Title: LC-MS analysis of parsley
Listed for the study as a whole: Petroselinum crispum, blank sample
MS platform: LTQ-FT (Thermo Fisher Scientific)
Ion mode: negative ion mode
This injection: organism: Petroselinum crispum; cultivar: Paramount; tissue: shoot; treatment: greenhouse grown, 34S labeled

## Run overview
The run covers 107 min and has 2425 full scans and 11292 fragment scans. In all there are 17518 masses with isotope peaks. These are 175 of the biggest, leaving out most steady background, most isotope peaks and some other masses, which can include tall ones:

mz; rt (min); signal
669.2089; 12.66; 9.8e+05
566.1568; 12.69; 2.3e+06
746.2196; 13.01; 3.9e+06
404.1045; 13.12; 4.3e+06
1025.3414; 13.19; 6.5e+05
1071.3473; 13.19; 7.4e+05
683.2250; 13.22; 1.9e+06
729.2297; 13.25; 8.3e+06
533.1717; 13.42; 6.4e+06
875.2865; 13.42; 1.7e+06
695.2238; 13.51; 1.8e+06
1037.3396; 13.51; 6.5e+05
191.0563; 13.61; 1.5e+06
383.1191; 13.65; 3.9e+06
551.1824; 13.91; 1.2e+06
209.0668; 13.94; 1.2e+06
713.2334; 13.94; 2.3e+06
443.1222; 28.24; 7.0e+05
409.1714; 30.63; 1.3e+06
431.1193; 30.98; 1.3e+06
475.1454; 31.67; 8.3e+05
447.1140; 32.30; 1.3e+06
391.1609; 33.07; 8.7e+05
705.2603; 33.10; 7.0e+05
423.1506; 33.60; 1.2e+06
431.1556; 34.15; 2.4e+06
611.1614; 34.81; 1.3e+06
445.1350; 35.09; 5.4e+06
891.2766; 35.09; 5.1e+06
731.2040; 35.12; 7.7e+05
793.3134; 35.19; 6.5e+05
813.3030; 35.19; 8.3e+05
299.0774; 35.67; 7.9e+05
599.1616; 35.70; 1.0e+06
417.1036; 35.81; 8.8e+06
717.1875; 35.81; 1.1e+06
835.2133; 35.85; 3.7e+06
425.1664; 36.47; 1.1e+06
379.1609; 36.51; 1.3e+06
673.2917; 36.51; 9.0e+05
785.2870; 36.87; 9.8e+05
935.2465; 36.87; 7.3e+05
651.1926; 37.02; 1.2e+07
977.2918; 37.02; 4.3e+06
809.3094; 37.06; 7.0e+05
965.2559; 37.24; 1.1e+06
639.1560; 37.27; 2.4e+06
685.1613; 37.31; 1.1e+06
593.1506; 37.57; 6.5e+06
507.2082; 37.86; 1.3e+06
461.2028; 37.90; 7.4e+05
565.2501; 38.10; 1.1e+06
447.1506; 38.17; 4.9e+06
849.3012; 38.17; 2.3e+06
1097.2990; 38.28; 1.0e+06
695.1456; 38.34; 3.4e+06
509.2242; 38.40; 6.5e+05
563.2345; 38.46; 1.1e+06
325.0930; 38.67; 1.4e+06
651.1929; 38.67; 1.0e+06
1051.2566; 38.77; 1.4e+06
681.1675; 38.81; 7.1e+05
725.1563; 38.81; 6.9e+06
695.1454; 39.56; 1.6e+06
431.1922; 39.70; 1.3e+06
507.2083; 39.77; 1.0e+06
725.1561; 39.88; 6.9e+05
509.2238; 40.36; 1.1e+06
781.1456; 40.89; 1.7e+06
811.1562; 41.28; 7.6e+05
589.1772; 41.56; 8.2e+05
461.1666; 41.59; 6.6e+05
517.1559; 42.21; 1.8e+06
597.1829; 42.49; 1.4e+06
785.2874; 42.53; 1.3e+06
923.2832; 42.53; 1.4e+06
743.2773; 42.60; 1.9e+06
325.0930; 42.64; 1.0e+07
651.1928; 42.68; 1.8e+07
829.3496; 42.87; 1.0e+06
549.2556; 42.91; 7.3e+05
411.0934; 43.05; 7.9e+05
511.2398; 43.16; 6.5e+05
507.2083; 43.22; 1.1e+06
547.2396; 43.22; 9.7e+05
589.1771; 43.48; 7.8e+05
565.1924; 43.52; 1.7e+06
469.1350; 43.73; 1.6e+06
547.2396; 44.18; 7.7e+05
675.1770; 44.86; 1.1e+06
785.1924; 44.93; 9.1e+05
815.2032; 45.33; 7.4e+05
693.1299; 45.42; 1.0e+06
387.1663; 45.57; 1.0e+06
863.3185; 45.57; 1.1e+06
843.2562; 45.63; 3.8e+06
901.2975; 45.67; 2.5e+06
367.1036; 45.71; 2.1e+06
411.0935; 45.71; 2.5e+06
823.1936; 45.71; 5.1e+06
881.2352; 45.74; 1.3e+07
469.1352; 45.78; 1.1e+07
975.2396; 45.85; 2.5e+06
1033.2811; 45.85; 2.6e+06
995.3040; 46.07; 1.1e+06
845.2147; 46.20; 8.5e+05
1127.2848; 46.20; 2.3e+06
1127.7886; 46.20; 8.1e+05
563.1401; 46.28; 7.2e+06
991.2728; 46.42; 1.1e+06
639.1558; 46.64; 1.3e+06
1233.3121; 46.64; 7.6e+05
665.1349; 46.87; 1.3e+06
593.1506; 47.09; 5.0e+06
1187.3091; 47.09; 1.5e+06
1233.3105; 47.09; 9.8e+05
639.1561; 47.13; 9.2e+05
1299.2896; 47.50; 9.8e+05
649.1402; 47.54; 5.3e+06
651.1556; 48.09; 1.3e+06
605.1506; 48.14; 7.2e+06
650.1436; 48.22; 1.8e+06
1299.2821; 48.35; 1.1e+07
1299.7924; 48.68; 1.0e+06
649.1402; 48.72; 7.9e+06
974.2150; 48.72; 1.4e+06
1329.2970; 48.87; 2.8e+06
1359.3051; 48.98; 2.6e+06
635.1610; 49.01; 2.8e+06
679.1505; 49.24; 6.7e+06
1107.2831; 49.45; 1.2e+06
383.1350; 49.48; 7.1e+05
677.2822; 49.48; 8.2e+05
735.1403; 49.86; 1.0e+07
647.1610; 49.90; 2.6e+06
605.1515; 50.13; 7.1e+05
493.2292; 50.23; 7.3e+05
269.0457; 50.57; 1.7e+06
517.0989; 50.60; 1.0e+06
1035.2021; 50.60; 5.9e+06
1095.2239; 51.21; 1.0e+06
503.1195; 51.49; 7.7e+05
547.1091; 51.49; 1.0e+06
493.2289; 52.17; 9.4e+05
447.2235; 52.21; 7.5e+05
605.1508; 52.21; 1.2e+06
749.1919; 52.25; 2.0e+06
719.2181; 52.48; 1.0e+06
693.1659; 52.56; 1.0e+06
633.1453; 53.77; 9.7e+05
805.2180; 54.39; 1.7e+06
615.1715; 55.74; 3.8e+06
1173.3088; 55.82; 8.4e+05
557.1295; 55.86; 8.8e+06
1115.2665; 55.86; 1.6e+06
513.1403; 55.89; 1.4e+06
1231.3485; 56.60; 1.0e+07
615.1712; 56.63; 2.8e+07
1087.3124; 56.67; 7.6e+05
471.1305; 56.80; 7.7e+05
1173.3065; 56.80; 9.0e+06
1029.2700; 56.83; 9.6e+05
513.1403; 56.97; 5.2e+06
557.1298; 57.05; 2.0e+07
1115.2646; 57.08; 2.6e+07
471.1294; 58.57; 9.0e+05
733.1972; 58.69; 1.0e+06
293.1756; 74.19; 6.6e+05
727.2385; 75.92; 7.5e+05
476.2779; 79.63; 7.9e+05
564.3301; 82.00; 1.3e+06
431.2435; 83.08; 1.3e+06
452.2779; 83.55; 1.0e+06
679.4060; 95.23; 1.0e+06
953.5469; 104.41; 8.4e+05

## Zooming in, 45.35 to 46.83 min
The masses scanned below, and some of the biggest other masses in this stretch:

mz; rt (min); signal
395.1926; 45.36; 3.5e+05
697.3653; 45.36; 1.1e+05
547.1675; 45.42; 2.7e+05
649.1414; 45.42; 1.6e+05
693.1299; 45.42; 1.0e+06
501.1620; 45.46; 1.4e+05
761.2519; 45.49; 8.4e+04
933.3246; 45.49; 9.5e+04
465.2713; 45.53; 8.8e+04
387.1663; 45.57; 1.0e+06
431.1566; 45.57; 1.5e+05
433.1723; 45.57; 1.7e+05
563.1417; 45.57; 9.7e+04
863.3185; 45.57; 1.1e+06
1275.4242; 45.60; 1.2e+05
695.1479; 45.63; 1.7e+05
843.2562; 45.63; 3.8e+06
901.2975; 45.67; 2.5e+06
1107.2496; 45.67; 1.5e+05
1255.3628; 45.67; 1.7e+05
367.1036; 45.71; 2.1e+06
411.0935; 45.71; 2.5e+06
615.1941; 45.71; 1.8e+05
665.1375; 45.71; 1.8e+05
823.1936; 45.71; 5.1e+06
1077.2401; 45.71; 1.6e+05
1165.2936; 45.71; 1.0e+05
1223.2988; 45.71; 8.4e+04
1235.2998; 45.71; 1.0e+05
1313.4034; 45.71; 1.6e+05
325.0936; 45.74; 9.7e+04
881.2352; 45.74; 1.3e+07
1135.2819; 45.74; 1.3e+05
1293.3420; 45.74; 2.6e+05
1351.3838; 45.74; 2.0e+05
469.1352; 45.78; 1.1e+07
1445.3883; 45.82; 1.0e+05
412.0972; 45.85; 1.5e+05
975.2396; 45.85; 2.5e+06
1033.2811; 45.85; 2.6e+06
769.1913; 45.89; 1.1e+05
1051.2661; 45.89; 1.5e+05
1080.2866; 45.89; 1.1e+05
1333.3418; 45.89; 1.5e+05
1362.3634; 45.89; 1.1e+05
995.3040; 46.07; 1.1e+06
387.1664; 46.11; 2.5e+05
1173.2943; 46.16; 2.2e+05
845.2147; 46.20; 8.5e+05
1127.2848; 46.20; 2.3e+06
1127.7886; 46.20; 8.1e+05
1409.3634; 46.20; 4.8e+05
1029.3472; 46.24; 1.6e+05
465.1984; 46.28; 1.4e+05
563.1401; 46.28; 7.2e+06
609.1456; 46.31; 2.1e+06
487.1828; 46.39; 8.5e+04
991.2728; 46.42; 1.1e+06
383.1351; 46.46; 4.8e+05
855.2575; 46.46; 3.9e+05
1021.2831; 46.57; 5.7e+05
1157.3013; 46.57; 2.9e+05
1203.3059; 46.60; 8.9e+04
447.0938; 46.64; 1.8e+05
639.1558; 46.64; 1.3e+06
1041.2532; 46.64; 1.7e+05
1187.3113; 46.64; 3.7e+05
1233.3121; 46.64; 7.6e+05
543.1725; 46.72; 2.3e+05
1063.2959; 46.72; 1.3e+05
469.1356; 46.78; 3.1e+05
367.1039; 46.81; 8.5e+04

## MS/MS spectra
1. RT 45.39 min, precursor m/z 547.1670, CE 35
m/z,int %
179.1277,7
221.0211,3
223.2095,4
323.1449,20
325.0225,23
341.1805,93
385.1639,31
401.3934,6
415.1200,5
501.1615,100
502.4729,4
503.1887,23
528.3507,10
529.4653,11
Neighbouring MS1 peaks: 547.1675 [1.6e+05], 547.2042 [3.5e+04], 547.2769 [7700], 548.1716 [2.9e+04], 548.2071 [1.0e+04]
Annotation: Precursor loses CH2O2 to 501.1615. Ion formula probably C23H31O15-.

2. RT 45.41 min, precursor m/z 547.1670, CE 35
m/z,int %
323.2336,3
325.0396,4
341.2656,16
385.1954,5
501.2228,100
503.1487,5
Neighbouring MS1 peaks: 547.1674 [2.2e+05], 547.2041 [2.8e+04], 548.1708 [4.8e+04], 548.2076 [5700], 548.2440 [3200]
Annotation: Ion formula probably C23H31O15-. A better scan would help confirm this. Much of the strong signal is not assigned to this ion.

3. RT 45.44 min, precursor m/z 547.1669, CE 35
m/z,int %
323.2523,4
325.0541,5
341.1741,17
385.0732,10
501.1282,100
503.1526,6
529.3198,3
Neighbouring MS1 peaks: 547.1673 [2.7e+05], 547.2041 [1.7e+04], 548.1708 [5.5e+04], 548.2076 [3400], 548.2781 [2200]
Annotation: Ion formula probably C23H31O15-. A better scan would help confirm this.

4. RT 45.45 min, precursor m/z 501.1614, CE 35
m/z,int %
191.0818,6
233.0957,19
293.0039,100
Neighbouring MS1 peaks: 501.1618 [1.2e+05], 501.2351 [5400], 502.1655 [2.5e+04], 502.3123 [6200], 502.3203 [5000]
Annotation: Appears at about the same time as scan 1, whose fragments include this mass, so it may be a piece broken off in the ion source. Without that clue: Ion formula probably C22H29O13-. This ion alone may not settle the call. Much of the strong signal is not assigned to this ion.

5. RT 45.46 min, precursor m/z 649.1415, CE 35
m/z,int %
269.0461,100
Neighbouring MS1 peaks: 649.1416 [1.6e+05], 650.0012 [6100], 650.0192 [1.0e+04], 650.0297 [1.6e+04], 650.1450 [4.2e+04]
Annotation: Ion formula probably C29H29O17-.
Ranked candidates for C29H30O17 [M-H]-: Malonylapiin, O=C(O)CC(=O)OCC1OC(Oc2cc(O)c3c(=O)cc(-c4ccc(O)cc4)oc3c2)C(OC2OCC(O)(CO)C2O)C(O)C1O, p=0.26; Apigenin 7-O-(6''-malonyl-apiosyl-glucoside), O=C(O)CC(=O)OCC1OC(OCC2OC(Oc3cc(O)c4c(=O)cc(-c5ccc(O)cc5)oc4c3)C(O)C(O)C2O)C(O)C1O, p=0.05; other, p=0.69

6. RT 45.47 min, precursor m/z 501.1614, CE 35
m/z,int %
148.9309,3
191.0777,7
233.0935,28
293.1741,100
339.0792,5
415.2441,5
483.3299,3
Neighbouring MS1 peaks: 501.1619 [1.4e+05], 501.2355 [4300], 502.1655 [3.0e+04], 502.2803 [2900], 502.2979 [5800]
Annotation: Appears at about the same time as scan 1, whose fragments include this mass, so it may be a piece formed before the scan. From this scan alone: Ion formula probably C22H29O13-. This ion alone may not settle the call.

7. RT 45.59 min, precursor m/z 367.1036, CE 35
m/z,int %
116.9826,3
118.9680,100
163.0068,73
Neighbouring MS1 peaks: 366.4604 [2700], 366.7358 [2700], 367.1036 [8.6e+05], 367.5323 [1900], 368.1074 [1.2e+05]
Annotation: Ion formula probably C17H19O9-. Much of the strong signal is not assigned to this ion.

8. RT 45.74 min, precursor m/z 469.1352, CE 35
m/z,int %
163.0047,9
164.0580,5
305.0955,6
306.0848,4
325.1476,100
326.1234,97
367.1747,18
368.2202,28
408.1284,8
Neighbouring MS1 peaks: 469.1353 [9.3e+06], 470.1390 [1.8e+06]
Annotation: Ion formula C21H25O12-; adduct and structure open. A better scan would help confirm this.

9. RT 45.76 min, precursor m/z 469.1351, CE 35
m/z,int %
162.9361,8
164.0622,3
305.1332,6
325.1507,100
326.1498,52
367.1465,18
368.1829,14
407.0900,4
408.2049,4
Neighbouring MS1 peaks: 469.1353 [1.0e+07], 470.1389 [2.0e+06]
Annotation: Ion formula C21H25O12-; adduct and structure open. A better scan would help confirm this. Much of the strong signal is not assigned to this ion.

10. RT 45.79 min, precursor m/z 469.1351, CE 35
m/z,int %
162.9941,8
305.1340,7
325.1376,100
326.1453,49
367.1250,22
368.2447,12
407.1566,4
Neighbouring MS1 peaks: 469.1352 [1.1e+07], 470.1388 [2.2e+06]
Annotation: Ion formula C21H25O12-; adduct and structure open. A better scan would help confirm this. Much of the strong signal is not assigned to this ion.

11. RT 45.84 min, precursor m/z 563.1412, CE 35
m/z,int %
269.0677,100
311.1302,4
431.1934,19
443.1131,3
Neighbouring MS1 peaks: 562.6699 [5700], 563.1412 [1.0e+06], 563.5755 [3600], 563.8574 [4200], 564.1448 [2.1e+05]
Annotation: Ion formula C26H27O14-; adduct and structure open. A better scan would help confirm this.
Ranked candidates for C26H28O14 [M-H]-: Apiin, O=c1cc(-c2ccc(O)cc2)oc2cc(OC3OC(CO)C(O)C(O)C3OC3OCC(O)(CO)C3O)cc(O)c12, p=0.21; O=c1cc(-c2ccc(O)cc2)oc2cc(OC3OC(CO)C(OC4OCC(O)(CO)C4O)C(O)C3O)cc(O)c12, p=0.05; O=c1cc(-c2ccc(OC3OC(CO)C(OC4OC(CO)C(O)C4O)C(O)C3O)cc2)oc2cc(O)cc(O)c12, p=0.03; O=c1cc(OC2OC(CO)C(O)C(O)C2OC2OCC(O)(CO)C2O)cc2oc(-c3ccc(O)cc3)cc(O)c1-2, p=0.03; O=c1cc(-c2ccc(O)cc2)oc2cc(OC3OC(CO)C(O)C(O)C3OC3OCC(O)C(O)C3O)cc(O)c12, p=0.03; other, p=0.65

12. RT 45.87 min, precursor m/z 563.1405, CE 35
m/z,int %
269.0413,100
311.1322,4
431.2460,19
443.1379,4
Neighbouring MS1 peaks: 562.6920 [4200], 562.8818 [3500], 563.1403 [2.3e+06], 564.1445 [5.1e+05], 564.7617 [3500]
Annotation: Ion formula probably C26H27O14-. A better scan would help confirm this.

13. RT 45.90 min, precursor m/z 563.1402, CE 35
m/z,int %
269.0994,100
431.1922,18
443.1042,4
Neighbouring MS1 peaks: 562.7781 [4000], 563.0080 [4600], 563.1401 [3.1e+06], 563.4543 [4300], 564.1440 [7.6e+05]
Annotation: Ion formula probably C26H27O14-. A better scan would help confirm this.

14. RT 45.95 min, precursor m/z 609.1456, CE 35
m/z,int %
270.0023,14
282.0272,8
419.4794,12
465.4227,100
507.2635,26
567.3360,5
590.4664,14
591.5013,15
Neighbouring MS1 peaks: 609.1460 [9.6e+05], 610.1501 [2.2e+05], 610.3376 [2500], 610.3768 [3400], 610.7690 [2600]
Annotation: Comes out with scan 11, and together they fit one molecule, C26H28O14, as [M-H]- there and [M+HCOO]- here. The ion is then C27H29O16-.

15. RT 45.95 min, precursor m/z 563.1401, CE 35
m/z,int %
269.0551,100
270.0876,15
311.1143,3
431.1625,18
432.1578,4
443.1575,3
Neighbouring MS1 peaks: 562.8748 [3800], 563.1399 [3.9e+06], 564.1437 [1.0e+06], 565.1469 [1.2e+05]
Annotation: Ion formula C26H27O14-; adduct and structure open. A better scan would help confirm this. Much of the strong signal is not assigned to this ion.

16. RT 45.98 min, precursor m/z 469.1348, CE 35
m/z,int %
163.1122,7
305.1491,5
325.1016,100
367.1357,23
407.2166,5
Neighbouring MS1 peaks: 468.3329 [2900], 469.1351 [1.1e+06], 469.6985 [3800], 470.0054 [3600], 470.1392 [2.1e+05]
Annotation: Ion formula C21H25O12-; adduct and structure open. A better scan would help confirm this. Much of the strong signal is not assigned to this ion.

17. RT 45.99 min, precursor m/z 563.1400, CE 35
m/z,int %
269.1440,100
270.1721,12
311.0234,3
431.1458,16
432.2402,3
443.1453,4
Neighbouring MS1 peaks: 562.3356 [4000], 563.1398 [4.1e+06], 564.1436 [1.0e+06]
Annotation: Ion formula probably C26H27O14-. A better scan would help confirm this. Much of the strong signal is not assigned to this ion.

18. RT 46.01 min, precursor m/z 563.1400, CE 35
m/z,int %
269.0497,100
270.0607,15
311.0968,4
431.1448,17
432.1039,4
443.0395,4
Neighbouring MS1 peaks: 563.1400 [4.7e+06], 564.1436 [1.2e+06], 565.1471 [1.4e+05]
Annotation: Ion formula C26H27O14-; adduct and structure open. A better scan would help confirm this.

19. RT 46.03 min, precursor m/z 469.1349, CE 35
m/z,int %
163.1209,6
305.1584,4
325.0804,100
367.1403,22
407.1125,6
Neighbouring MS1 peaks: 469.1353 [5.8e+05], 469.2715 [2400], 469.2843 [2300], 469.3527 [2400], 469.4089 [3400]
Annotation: Ion formula C21H25O12-; adduct and structure open. A better scan would help confirm this.

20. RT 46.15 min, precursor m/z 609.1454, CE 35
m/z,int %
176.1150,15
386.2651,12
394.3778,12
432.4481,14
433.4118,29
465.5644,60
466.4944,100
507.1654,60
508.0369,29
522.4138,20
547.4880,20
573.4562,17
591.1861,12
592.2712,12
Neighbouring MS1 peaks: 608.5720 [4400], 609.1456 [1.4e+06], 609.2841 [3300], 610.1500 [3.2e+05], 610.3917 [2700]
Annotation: This mass peaks at the same time as that of scan 11, and together they fit one molecule, C26H28O14, as [M-H]- there and [M+HCOO]- here. The ion is then C27H29O16-.

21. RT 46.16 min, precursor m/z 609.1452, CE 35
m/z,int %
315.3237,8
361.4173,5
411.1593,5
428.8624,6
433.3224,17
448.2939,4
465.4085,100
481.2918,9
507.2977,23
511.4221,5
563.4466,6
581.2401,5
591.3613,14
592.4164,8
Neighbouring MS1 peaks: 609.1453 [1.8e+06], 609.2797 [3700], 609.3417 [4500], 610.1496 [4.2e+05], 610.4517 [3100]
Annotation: This mass peaks at the same time as that of scan 11, and together they fit one molecule, C26H28O14, as [M-H]- there and [M+HCOO]- here. That would make the ion C27H29O16-.

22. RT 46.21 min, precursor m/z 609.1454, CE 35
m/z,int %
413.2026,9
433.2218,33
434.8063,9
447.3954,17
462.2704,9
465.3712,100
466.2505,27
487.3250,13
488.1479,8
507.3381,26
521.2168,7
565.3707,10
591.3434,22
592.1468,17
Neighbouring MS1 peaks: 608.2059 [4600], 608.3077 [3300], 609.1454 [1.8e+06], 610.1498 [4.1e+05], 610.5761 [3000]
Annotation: This mass peaks at the same time as that of scan 11, and together they fit one molecule, C26H28O14, as [M-H]- there and [M+HCOO]- here. So this ion is probably C27H29O16-.

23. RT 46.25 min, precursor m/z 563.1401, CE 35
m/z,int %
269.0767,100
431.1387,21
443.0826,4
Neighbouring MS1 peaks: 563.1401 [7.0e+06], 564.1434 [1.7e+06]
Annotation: Ion formula C26H27O14-; adduct and structure open. A better scan would help confirm this. Much of the strong signal is not assigned to this ion.

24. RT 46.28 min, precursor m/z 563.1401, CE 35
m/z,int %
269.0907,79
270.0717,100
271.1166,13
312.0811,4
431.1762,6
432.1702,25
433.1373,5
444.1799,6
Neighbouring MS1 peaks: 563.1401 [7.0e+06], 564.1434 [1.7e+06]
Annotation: Ion formula C26H27O14-; adduct and structure open. A better scan would help confirm this. Much of the strong signal is not assigned to this ion.

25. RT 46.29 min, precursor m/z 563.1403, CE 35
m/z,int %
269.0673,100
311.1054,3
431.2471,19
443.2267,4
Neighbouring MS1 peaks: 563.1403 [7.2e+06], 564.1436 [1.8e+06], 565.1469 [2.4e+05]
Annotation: Ion formula probably C26H27O14-.

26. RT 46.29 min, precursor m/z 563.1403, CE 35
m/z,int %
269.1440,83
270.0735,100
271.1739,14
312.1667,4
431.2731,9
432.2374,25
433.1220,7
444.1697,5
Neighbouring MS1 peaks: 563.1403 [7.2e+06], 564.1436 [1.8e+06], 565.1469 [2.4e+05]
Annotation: Ion formula C26H27O14-; adduct and structure open. A better scan would help confirm this. Much of the strong signal is not assigned to this ion.

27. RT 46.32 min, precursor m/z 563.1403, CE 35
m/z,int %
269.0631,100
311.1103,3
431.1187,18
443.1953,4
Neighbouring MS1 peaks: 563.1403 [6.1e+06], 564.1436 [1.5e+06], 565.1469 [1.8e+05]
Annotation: Ion formula probably C26H27O14-. A better scan would help confirm this.

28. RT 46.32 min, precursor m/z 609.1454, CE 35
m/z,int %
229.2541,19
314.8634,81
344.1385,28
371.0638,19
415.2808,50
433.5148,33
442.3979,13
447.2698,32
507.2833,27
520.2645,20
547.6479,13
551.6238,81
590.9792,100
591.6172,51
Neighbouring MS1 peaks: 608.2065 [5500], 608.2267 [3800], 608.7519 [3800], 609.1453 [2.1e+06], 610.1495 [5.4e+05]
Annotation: This mass peaks at the same time as that of scan 11, and the two masses fit one molecule, C26H28O14, as [M-H]- there and [M+HCOO]- here. So this ion is probably C27H29O16-.

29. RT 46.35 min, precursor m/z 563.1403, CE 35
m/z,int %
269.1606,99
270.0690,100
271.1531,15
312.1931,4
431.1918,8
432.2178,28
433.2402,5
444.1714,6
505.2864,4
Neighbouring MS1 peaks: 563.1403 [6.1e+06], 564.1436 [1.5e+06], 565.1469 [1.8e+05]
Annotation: Ion formula C26H27O14-; adduct and structure open. A better scan would help confirm this.

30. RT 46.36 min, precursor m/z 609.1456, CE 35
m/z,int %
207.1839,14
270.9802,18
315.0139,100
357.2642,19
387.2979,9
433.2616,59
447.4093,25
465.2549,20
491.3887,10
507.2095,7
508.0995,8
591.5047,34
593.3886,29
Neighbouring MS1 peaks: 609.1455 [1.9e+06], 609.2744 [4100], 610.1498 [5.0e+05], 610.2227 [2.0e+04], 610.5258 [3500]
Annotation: This mass peaks at the same time as that of scan 11, and the two masses fit one molecule, C26H28O14, as [M-H]- there and [M+HCOO]- here. That would make the ion C27H29O16-.

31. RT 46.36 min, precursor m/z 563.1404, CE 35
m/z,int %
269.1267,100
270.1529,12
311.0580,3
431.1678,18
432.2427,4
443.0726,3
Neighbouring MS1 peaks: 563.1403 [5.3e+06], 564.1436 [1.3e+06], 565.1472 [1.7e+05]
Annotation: Ion formula C26H27O14-; adduct and structure open. A better scan would help confirm this.

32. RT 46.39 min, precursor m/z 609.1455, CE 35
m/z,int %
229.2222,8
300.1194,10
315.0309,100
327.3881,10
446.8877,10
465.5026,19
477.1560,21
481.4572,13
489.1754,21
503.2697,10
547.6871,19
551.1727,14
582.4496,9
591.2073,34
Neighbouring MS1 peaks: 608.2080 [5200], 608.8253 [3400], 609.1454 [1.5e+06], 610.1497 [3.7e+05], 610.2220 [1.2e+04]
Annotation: This mass peaks at the same time as that of scan 11, and the two masses fit one molecule, C26H28O14, as [M-H]- there and [M+HCOO]- here. The ion is then C27H29O16-.

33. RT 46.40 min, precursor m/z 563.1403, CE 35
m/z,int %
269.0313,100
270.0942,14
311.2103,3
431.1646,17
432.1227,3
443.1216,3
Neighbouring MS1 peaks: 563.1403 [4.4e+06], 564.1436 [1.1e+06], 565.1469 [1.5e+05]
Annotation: C26H27O14-; most likely C26H28O14 as [M-H]-. No structure assigned. A better scan would help confirm this.
Ranked candidates for C26H28O14 [M-H]-: Apiin, O=c1cc(-c2ccc(O)cc2)oc2cc(OC3OC(CO)C(O)C(O)C3OC3OCC(O)(CO)C3O)cc(O)c12, p=0.23; lucidin 3-O-beta-primveroside, O=C1c2ccccc2C(=O)c2c1cc(OC1OC(COC3OCC(O)C(O)C3O)C(O)C(O)C1O)c(CO)c2O, p=0.07; O=c1c(-c2ccc(O)cc2)coc2cc(OC3OC(COC4OCC(O)C(O)C4O)C(O)C(O)C3O)cc(O)c12, p=0.03; O=c1cc(OC2OC(CO)C(O)C(O)C2OC2OCC(O)(CO)C2O)cc2oc(-c3ccc(O)cc3)cc(O)c1-2, p=0.03; Ambocin, O=c1c(-c2ccc(O)cc2)coc2cc(OC3OC(COC4OCC(O)(CO)C4O)C(O)C(O)C3O)cc(O)c12, p=0.03; other, p=0.61

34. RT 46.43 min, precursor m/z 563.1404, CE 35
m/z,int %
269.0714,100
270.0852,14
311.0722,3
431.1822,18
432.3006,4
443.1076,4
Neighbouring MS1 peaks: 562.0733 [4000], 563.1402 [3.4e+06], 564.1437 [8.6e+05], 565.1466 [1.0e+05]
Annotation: Ion formula C26H27O14-; adduct and structure open. A better scan would help confirm this. Much of the strong signal is not assigned to this ion.

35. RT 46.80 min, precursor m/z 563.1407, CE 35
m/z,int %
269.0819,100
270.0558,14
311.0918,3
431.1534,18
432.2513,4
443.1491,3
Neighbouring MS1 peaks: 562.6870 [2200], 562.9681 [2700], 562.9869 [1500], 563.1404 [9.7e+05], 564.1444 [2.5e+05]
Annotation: Ion formula probably C26H27O14-. This ion alone may not settle the call.

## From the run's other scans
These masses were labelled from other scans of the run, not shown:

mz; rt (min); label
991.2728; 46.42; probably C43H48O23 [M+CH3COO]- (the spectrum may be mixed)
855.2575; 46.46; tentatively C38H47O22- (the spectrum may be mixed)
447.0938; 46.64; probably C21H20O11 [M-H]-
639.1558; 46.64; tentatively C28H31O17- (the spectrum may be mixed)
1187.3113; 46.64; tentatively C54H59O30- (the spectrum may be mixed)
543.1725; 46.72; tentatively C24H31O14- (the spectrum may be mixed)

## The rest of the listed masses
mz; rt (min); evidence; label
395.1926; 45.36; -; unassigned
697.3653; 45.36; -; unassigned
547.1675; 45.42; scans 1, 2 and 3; tentatively C23H31O15-
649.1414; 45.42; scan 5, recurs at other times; tentatively C29H29O17- (perhaps background, or a peak's tail)
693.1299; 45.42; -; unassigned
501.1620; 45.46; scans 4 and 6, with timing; C22H29O13-, probably an in-source fragment of the molecule that gives 547.1675 (tentatively C23H31O15-)
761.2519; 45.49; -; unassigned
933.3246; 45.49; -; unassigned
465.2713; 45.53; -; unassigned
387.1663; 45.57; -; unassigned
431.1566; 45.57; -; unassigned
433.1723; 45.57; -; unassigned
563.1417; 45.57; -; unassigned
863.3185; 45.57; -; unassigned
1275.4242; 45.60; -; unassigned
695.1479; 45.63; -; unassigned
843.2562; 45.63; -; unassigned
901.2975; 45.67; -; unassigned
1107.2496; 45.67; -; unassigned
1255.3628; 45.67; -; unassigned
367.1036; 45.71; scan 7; tentatively C17H19O9- (the spectrum may be mixed)
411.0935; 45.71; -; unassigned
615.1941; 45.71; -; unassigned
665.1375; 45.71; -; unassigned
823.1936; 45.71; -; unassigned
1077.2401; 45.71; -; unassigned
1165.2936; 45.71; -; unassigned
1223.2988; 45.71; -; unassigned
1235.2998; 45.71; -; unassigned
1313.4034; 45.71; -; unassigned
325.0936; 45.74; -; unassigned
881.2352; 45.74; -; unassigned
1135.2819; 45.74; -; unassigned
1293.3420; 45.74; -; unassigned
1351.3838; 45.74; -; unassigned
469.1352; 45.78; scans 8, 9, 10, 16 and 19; probably C21H25O12-
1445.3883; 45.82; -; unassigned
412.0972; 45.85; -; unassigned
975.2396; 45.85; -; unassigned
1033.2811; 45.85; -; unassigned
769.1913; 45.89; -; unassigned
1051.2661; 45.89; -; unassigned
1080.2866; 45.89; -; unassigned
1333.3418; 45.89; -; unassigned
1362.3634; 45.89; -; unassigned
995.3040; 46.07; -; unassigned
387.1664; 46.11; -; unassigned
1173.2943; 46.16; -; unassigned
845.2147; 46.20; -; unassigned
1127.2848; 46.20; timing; probably [2M-H]- of the molecule that gives 563.1401 (C26H28O14)
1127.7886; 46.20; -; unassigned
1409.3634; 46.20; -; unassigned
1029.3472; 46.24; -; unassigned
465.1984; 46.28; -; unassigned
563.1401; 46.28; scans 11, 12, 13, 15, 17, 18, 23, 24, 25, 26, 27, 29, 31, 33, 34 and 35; probably C26H28O14 [M-H]-
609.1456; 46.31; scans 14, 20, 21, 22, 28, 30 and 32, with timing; probably [M+HCOO]- of the molecule that gives 563.1401 (C26H28O14)
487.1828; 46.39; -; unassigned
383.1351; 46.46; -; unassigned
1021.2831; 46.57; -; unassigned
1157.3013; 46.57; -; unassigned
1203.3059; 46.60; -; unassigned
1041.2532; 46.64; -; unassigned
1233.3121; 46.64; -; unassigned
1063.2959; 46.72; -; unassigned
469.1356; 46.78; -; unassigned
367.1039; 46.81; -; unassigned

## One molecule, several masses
- At 46.28 min, 3 masses probably come from one molecule, C26H28O14: 563.1401 [M-H]-, 609.1456 [M+HCOO]- and 1127.2848 [2M-H]-.